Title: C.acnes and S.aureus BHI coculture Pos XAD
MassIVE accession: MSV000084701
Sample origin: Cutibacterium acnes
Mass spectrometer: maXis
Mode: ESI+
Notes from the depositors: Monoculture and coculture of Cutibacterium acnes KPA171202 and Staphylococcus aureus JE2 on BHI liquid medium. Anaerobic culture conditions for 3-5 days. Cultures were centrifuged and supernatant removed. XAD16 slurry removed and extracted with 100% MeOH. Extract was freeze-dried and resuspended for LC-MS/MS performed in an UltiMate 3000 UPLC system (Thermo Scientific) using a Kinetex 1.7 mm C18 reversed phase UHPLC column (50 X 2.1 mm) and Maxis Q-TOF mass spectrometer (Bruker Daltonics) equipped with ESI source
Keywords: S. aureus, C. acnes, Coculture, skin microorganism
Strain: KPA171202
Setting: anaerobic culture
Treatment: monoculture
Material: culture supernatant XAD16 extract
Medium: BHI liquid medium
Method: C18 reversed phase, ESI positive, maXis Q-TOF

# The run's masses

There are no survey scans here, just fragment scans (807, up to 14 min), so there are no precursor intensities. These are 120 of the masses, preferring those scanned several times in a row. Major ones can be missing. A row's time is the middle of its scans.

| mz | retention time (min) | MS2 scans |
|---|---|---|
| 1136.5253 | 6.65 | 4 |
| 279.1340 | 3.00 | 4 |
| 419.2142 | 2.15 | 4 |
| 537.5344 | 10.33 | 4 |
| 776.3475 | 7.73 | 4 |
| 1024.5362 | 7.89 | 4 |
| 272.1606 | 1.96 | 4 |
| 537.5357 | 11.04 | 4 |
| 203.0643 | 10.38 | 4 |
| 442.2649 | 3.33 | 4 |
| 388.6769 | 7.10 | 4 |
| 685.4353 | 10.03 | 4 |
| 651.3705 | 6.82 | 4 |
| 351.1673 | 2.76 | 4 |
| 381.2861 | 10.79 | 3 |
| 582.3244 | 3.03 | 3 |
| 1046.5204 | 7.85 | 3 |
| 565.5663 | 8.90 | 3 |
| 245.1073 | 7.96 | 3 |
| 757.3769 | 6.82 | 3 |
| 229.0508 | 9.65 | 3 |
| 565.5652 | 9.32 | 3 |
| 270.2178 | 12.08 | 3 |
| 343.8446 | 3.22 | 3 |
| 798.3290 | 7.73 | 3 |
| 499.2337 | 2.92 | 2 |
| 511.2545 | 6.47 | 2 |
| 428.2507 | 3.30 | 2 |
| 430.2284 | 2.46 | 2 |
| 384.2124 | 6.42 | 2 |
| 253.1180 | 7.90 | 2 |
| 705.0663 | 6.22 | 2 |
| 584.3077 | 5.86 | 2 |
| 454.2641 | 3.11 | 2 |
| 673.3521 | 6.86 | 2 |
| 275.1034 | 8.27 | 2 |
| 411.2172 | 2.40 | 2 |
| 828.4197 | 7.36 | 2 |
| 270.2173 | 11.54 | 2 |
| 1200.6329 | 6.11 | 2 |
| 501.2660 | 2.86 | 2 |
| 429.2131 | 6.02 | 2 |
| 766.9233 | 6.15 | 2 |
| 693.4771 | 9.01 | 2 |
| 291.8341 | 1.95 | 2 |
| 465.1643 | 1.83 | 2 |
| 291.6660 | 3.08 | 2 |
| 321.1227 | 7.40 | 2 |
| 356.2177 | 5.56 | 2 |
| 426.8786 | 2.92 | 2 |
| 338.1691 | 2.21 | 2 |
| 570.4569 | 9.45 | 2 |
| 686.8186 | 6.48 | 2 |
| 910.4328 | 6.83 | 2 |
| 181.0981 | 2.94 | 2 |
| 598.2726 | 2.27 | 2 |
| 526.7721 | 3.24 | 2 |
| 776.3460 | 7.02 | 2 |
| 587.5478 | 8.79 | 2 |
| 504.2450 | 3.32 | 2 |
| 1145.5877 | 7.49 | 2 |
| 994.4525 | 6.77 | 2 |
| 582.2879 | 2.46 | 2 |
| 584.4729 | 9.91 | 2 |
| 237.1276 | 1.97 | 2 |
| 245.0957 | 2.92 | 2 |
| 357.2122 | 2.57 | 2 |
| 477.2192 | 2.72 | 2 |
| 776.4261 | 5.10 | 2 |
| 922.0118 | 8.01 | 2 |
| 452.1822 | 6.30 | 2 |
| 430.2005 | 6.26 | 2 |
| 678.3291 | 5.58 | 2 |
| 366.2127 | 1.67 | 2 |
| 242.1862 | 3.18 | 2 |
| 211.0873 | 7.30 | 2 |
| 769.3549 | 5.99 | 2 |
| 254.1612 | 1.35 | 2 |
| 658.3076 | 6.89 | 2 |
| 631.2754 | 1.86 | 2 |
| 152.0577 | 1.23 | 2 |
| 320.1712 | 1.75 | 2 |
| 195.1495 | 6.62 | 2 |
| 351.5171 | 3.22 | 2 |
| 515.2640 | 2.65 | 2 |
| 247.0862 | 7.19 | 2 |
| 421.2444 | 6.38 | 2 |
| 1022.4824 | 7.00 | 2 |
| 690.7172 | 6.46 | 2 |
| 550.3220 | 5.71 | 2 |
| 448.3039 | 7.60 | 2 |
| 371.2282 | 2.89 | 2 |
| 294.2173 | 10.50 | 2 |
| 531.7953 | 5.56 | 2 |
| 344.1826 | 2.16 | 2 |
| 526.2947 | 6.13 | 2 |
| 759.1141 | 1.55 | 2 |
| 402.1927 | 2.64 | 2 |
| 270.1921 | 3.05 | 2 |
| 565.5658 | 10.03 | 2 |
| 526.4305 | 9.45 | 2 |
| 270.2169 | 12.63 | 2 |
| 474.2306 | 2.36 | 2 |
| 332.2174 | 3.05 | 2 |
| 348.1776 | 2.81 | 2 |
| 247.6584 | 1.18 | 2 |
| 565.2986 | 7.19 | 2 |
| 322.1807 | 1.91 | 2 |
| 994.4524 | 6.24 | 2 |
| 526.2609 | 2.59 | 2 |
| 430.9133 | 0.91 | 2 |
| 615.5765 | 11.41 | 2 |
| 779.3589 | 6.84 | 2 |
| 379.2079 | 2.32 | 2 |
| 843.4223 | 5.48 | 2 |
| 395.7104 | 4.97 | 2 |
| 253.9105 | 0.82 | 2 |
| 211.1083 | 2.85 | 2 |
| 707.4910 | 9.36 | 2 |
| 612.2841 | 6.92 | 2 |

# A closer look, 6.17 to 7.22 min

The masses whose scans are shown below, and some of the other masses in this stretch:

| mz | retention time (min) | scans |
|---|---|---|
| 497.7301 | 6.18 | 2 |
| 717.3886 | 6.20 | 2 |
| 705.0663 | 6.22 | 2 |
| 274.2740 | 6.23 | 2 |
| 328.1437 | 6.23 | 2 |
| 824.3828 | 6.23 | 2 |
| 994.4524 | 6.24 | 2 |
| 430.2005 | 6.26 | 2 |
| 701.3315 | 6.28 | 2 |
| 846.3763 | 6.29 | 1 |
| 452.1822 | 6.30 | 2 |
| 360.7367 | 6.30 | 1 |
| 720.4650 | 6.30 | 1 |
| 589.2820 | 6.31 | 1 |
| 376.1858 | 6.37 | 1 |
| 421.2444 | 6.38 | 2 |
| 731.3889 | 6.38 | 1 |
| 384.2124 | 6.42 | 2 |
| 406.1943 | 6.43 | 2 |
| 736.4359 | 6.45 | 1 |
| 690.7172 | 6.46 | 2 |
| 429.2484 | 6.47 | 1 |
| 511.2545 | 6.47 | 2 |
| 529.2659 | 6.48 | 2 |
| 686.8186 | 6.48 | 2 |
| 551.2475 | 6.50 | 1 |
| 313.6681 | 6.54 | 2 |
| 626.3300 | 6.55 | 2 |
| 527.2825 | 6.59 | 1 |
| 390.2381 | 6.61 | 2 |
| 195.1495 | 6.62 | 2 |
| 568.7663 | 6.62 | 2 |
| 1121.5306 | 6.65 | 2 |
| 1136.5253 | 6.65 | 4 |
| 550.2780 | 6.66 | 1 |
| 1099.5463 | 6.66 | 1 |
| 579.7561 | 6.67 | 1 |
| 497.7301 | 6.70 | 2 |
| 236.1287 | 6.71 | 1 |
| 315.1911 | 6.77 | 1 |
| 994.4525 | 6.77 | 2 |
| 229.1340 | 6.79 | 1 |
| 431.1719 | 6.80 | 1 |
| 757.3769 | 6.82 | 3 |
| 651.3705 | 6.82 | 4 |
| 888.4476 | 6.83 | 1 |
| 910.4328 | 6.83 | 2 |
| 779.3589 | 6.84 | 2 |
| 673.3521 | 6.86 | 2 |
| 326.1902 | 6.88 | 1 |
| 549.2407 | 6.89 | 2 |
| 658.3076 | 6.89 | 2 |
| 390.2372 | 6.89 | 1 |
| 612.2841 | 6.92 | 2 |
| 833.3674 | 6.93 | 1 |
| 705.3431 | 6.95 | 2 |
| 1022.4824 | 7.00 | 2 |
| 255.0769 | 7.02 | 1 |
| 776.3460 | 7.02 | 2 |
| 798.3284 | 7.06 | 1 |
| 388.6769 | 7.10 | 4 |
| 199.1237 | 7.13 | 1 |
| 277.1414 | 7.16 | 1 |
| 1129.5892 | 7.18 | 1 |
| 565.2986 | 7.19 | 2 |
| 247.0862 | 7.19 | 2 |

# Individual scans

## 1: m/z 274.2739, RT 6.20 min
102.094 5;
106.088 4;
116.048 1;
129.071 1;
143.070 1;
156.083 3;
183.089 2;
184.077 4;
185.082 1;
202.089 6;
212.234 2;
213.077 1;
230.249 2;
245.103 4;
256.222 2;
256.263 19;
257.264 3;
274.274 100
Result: Ion formula C16H36NO2+; adduct and structure open. A better scan would help confirm this.

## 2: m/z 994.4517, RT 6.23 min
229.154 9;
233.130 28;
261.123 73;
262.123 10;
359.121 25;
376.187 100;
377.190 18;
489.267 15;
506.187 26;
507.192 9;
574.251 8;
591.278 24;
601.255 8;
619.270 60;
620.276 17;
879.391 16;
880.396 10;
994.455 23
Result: Ion formula probably C47H64N9O15+.
Assigned peaks:
  m/z 994.455 precursor
  m/z 233.130 C13H17N2O2+

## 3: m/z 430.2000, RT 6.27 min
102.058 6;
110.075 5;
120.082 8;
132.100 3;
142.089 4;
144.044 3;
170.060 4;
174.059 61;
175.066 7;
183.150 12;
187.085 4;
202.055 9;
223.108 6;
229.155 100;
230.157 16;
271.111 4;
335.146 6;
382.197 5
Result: C19H32N3O6S+; most likely C19H31N3O6S as [M+H]+. No structure assigned. Class: Carboxylic acids and derivatives.
Assigned peaks:
  m/z 382.197 C18H28N3O6+ (loss of CH4S)
  m/z 335.146 C17H23N2O3S+
  m/z 271.111 C12H19N2O3S+
  m/z 229.155 C11H21N2O3+
  m/z 223.108 C11H15N2O3+
  m/z 202.055 C8H12NO3S+
  m/z 183.150 C10H19N2O+
  m/z 174.059 C7H12NO2S+
  m/z 170.060 C3H12N3O3S+
  m/z 120.082 C8H10N+

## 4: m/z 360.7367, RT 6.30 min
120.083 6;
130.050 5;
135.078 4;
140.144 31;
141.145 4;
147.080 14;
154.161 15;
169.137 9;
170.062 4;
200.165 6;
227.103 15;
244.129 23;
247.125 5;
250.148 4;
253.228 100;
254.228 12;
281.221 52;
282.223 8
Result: Low-mass fragments fit 154.161 C10H20N+, 140.144 C9H18N+. No confident formula. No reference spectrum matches.

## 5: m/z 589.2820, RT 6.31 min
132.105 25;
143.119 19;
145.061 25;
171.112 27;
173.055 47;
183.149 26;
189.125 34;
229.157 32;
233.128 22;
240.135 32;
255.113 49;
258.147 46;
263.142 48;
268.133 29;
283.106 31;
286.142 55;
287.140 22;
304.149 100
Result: Low-mass fragments fit 145.061 C5H9N2O3+. No confident formula. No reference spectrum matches.

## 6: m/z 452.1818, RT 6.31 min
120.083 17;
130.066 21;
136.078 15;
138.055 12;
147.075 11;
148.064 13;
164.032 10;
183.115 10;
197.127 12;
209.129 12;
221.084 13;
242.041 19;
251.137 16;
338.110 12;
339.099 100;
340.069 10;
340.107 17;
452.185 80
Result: Elutes with scan 3, and the two masses fit one molecule, C19H31N3O6S, as [M+H]+ there and [M+Na]+ here. That would make the ion C19H31N3NaO6S+.
Assigned peaks:
  m/z 452.185 precursor
  m/z 340.107 C13H21N2NaO5S+•
  m/z 339.099 C13H20N2NaO5S+
  m/z 338.110 C16H20NO5S+
  m/z 251.137 C11H20N2NaO3+
  m/z 197.127 C8H18N2NaO2+
  m/z 148.064 C8H8N2O+•
  m/z 138.055 C7H8NO2+
  m/z 130.066 C9H8N+
  m/z 120.083 C8H10N+

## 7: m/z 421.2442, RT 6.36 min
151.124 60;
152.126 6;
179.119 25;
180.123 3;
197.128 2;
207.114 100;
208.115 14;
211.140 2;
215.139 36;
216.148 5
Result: C21H33N4O5+; most likely C21H32N4O5 as [M+H]+. No structure assigned. Class: Carboxylic acids and derivatives.
Assigned peaks:
  m/z 207.114 C11H15N2O2+
  m/z 179.119 C10H15N2O+
  m/z 151.124 C9H15N2+

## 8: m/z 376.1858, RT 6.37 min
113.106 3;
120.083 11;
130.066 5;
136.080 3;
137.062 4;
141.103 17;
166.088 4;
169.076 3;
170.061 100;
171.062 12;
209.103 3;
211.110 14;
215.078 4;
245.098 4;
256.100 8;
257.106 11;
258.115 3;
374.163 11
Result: C19H26N3O5+; most likely C19H25N3O5 as [M+H]+. No structure assigned.
Candidates for C19H25N3O5 [M+H]+, with the chance of each:
  CC(C)CC1NC(=O)C(CC(=O)NC(Cc2ccccc2)C(=O)O)NC1=O (in silico) 0.16
  something else 0.84
Assigned peaks:
  m/z 257.106 C15H15NO3+•
  m/z 245.098 C18H13O+
  m/z 211.110 C10H15N2O3+
  m/z 170.061 C11H8NO+
  m/z 166.088 C9H12NO2+
  m/z 141.103 C7H13N2O+
  m/z 130.066 C9H8N+

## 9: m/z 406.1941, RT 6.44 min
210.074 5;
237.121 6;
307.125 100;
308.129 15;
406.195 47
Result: Ion formula C18H29N3NaO6+; adduct and structure open. Another ion of the same compound would help confirm this.

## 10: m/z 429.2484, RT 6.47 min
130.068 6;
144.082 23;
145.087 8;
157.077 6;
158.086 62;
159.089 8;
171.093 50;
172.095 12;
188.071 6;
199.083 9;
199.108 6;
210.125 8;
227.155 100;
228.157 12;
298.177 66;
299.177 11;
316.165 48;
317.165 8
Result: C23H33N4O4+; most likely C23H32N4O4 as [M+H]+. No structure assigned.
Assigned peaks:
  m/z 298.177 C14H24N3O4+
  m/z 227.155 C15H19N2+
  m/z 210.125 C10H16N3O2+
  m/z 199.108 C9H15N2O3+
  m/z 199.083 C7H11N4O3+
  m/z 188.071 C11H10NO2+
  m/z 171.093 C11H11N2+
  m/z 158.086 C10H10N2+•
  m/z 157.077 C10H9N2+
  m/z 144.082 C10H10N+

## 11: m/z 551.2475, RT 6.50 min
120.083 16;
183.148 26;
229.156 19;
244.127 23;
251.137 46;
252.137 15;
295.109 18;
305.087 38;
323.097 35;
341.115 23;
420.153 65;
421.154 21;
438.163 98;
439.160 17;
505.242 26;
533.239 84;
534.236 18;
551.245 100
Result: Mass differences fit H2O to 533.239. Tentative formulas, best first: C30H33F2N4O4+, score 0.27; C27H34F3N4O5+, score 0.11. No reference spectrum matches.

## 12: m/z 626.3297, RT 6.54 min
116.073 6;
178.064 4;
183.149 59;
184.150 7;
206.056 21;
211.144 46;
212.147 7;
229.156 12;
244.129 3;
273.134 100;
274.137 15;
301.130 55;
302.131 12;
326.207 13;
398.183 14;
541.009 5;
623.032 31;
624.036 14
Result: C31H44N7O7+; most likely C31H43N7O7 as [M+H]+. No structure assigned.
Assigned peaks:
  m/z 326.207 C11H28N5O6+
  m/z 229.156 C11H21N2O3+
  m/z 211.144 C11H19N2O2+

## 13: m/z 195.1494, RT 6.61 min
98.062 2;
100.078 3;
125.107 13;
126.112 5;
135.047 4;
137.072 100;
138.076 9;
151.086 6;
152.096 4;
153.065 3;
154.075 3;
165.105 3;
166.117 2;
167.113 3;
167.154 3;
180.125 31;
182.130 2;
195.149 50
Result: Ion formula C11H19N2O+; adduct and structure open. A better scan would help confirm this.
Assigned peaks:
  m/z 195.149 precursor
  m/z 137.072 C7H9N2O+ (loss of C4H10)
  m/z 125.107 C7H13N2+ (loss of C4H6O)

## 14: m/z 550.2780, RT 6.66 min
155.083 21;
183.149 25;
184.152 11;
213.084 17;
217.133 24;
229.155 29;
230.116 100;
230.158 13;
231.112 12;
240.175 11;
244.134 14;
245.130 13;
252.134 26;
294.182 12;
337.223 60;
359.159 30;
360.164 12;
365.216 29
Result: No confident formula. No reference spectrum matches.

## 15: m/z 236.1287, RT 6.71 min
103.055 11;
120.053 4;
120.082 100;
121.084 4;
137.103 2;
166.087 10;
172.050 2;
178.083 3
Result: [M+H]+ of C13H17NO3; best candidate, uncertain: Phe-C4:0, CCCC(=O)NC(Cc1ccccc1)C(=O)O. Class: Carboxylic acids and derivatives.
Candidates for C13H17NO3 [M+H]+, with the chance of each:
  Phe-C4:0, CCCC(=O)NC(Cc1ccccc1)C(=O)O 0.57
  2-(2-methylpropanoylamino)-3-phenylpropanoic acid, CC(C)C(=O)NC(Cc1ccccc1)C(=O)O 0.06
  something else 0.37
Assigned peaks:
  m/z 166.087 C9H12NO2+ (loss of C4H6O)
  m/z 120.082 C8H10N+
  m/z 103.055 C8H7+

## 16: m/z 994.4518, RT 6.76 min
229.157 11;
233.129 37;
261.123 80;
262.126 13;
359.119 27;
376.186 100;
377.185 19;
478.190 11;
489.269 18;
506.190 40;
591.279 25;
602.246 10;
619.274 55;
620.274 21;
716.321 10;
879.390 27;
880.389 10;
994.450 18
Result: Ion formula probably C47H64N9O15+.
Assigned peaks:
  m/z 994.450 precursor
  m/z 233.129 C13H17N2O2+
  m/z 229.157 C11H21N2O3+

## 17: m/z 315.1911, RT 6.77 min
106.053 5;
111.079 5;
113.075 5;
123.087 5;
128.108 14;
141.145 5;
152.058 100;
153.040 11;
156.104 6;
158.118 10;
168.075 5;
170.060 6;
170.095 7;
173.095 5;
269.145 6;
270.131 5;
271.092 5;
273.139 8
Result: Low-mass fragments fit 156.104 C8H14NO2+, 128.108 C7H14NO+. No confident formula. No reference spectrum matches.

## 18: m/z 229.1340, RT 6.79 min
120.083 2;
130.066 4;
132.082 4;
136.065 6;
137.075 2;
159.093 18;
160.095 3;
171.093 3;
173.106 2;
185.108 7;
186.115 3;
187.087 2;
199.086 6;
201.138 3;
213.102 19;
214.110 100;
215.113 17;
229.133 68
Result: Likely Aureusimine B, CC(C)c1ncc(Cc2ccccc2)[nH]c1=O (C14H16N2O, [M+H]+). Class: Diazines.
Candidates for C14H16N2O [M+H]+, with the chance of each:
  Aureusimine B, CC(C)c1ncc(Cc2ccccc2)[nH]c1=O 0.72
  something else 0.28
Assigned peaks:
  m/z 229.133 precursor
  m/z 214.110 C13H14N2O+•
  m/z 213.102 C13H13N2O+ (loss of CH4)
  m/z 185.108 C12H13N2+ (loss of C2H4O)
  m/z 159.093 C10H11N2+ (loss of C4H6O)
  m/z 130.066 C9H8N+ (loss of C5H9NO)

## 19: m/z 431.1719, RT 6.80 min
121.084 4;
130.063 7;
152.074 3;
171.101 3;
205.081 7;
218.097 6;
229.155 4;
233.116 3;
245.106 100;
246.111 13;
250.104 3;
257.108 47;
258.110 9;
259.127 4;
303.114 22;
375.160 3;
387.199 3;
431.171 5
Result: C24H23N4O4+; most likely C24H22N4O4 as [M+H]+. No structure assigned.
Assigned peaks:
  m/z 431.171 precursor
  m/z 303.114 C19H15N2O2+
  m/z 257.108 C18H13N2+
  m/z 218.097 C16H12N+

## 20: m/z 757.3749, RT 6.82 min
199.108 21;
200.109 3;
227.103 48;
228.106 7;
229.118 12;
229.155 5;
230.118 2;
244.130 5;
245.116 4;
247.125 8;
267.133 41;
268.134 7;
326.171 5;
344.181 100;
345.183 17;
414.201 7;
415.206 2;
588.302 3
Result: Ion formula probably C37H53N6O11+.
Assigned peaks:
  m/z 247.125 C17H15N2+
  m/z 244.130 C10H18N3O4+
  m/z 229.155 C11H21N2O3+
  m/z 229.118 C8H15N5O3+•
  m/z 199.108 C9H15N2O3+

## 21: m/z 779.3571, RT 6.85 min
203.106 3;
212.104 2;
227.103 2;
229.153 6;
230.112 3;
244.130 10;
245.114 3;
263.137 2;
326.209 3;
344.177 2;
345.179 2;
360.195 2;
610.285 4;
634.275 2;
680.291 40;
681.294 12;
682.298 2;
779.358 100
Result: Ion formula probably C37H52N6NaO11+. Another ion of the same compound would help confirm this.
Assigned peaks:
  m/z 779.358 precursor
  m/z 680.291 C32H43N5NaO10+ (loss of C5H9NO)
  m/z 244.130 C10H18N3O4+
  m/z 229.153 C9H22N2NaO3+
  m/z 212.104 C9H14N3O3+

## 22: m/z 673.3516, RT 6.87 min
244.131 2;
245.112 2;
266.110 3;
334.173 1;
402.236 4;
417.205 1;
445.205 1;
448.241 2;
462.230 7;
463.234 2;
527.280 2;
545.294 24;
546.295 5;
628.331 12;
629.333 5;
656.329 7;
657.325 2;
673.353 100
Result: C31H50N6NaO9+; most likely C31H50N6O9 as [M+Na]+. No structure assigned.
Assigned peaks:
  m/z 673.353 precursor
  m/z 657.325 C30H46N6NaO9+ (loss of CH4)
  m/z 656.329 C31H47N5NaO9+ (loss of NH3)
  m/z 628.331 C30H47N5NaO8+ (loss of CH3NO)

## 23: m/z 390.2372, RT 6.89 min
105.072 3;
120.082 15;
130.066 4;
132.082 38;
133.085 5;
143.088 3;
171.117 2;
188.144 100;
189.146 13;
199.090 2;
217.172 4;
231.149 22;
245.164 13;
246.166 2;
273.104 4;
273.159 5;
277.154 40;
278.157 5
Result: Ion formula probably C21H32N3O4+.
Assigned peaks:
  m/z 277.154 C15H21N2O3+
  m/z 231.149 C14H19N2O+
  m/z 188.144 C13H18N+
  m/z 132.082 C9H10N+
  m/z 130.066 C9H8N+
  m/z 120.082 C8H10N+

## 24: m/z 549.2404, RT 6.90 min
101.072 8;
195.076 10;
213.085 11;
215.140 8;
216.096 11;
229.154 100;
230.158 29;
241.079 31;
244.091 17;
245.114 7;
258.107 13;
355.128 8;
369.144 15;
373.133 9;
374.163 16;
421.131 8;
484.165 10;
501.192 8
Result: Low-mass fragments fit 101.072 C4H9N2O+. No confident formula. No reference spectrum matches.

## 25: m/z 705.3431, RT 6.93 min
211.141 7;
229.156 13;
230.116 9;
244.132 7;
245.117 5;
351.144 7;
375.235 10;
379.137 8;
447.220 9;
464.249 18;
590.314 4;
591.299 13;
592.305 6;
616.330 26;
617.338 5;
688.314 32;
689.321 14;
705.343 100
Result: Tentative formulas, best first: C42H49N4O4S+, score 0.10; C38H49N4O9+, score 0.09. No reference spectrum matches.

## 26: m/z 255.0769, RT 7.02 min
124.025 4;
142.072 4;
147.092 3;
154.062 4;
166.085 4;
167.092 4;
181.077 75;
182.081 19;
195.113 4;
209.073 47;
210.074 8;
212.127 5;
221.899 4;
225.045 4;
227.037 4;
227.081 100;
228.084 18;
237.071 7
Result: Mass differences fit CH2O2 to 209.073, C2H2O3 to 181.077. No confident formula. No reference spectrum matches.

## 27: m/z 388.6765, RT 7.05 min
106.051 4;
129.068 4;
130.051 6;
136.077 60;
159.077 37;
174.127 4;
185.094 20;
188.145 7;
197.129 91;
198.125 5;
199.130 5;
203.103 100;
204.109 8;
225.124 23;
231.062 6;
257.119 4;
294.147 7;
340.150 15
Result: Low-mass fragments fit 136.077 C8H10NO+, 130.051 C5H8NO3+. Possible markers: 136.077 (tyrosine immonium). No confident formula. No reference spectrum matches.

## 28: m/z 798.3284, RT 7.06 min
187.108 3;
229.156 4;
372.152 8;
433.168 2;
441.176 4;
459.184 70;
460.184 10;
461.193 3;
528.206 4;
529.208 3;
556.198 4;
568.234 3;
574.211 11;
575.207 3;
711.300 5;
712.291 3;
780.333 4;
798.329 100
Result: C35H49N7NaO13+; most likely C35H49N7O13 as [M+Na]+. No structure assigned. Another ion of the same compound would help confirm this.

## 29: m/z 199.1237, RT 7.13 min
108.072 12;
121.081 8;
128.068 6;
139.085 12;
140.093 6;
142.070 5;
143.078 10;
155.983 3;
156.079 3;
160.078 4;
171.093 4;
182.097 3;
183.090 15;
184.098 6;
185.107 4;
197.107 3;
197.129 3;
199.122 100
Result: Mass differences fit C2H4 to 171.093. No confident formula. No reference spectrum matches.

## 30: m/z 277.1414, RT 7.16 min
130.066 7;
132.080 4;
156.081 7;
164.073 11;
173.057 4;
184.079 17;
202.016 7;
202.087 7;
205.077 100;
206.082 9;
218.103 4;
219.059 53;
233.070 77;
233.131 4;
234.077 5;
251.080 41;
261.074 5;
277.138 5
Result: Ion formula probably C14H22NaO4+. Another ion of the same compound would help confirm this. Some main peaks are unassigned, so the spectrum may be mixed.

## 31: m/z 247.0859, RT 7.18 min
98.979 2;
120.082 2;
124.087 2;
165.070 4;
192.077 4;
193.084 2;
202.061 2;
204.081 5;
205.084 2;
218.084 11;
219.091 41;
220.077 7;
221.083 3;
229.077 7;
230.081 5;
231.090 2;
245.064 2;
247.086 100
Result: Ion formula C16H11N2O+; adduct and structure open. A better scan would help confirm this.

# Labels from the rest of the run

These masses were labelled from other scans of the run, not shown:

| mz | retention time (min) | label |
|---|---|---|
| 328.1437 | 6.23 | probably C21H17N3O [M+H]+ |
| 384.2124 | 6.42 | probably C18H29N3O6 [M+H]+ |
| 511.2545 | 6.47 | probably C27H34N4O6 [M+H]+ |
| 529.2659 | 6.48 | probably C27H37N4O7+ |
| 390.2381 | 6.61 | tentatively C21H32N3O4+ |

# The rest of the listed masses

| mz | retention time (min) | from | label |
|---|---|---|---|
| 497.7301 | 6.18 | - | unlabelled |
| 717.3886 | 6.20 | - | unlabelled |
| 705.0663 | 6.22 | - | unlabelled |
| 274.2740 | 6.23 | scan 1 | probably C16H36NO2+ |
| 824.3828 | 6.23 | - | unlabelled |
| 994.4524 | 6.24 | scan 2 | tentatively C47H64N9O15+ |
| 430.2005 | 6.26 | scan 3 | probably C19H31N3O6S [M+H]+ |
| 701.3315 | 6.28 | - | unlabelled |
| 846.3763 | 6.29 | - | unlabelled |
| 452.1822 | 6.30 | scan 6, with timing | probably [M+Na]+ of the molecule that gives 430.2005 (C19H31N3O6S) |
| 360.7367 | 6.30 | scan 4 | unlabelled |
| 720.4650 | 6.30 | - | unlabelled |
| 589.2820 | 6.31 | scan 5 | unlabelled |
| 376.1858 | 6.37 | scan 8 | probably C19H25N3O5 [M+H]+ |
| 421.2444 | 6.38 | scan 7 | probably C21H32N4O5 [M+H]+ |
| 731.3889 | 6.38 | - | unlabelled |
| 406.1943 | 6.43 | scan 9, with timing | probably [M+Na]+ of the molecule that gives 384.2124 (C18H29N3O6) |
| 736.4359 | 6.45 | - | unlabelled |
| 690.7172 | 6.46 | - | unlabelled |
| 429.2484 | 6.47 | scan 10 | probably C23H32N4O4 [M+H]+ |
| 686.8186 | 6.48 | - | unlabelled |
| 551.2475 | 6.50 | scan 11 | unlabelled |
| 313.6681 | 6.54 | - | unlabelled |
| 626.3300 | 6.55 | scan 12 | probably C31H43N7O7 [M+H]+ |
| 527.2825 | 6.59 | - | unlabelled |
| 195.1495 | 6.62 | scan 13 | probably C11H19N2O+ |
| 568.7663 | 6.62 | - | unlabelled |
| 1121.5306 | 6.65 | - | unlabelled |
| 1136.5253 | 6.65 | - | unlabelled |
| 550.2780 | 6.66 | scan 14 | unlabelled |
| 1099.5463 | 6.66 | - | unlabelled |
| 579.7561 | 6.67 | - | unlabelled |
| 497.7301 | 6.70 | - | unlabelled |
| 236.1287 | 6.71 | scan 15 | tentatively Phe-C4:0, C13H17NO3 [M+H]+ |
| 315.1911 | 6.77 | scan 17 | unlabelled |
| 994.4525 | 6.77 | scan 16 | tentatively C47H64N9O15+ |
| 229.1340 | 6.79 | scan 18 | likely Aureusimine B, C14H16N2O [M+H]+ |
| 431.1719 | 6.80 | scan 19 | probably C24H22N4O4 [M+H]+ |
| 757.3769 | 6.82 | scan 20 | tentatively C37H53N6O11+ |
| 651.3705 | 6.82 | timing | probably [M+H]+ of the molecule that gives 673.3521 (C31H50N6O9) |
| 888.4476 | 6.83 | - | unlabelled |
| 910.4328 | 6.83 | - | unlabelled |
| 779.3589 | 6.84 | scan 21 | tentatively C37H52N6NaO11+ |
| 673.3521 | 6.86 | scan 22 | probably C31H50N6O9 [M+Na]+ |
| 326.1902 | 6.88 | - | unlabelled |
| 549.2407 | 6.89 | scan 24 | unlabelled |
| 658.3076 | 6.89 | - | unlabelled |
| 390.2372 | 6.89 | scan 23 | tentatively C21H32N3O4+ |
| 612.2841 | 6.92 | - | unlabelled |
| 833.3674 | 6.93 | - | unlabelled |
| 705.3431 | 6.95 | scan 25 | unlabelled |
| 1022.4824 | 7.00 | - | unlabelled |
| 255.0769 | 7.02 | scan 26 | unlabelled |
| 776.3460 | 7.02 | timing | probably [M+H]+ of the molecule that gives 798.3284 (C35H49N7O13) |
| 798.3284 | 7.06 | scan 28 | probably C35H49N7O13 [M+Na]+ |
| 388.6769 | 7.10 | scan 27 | unlabelled |
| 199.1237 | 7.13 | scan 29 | unlabelled |
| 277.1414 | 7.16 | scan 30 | tentatively C14H22NaO4+ (the spectrum may be mixed) |
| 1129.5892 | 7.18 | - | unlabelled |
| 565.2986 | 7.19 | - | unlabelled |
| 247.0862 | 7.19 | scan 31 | probably C16H11N2O+ |

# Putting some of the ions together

- At 6.26 min, 2 masses probably come from one molecule, C19H31N3O6S: 430.2005 [M+H]+ and 452.1822 [M+Na]+.
- At 6.42 min, 2 masses probably come from one molecule, C18H29N3O6: 384.2124 [M+H]+ and 406.1943 [M+Na]+.
- At 6.86 min, 2 masses probably come from one molecule, C31H50N6O9: 673.3521 [M+Na]+ and 651.3705 [M+H]+.
- At 7.06 min, 2 masses probably come from one molecule, C35H49N7O13: 798.3284 [M+Na]+ and 776.3460 [M+H]+.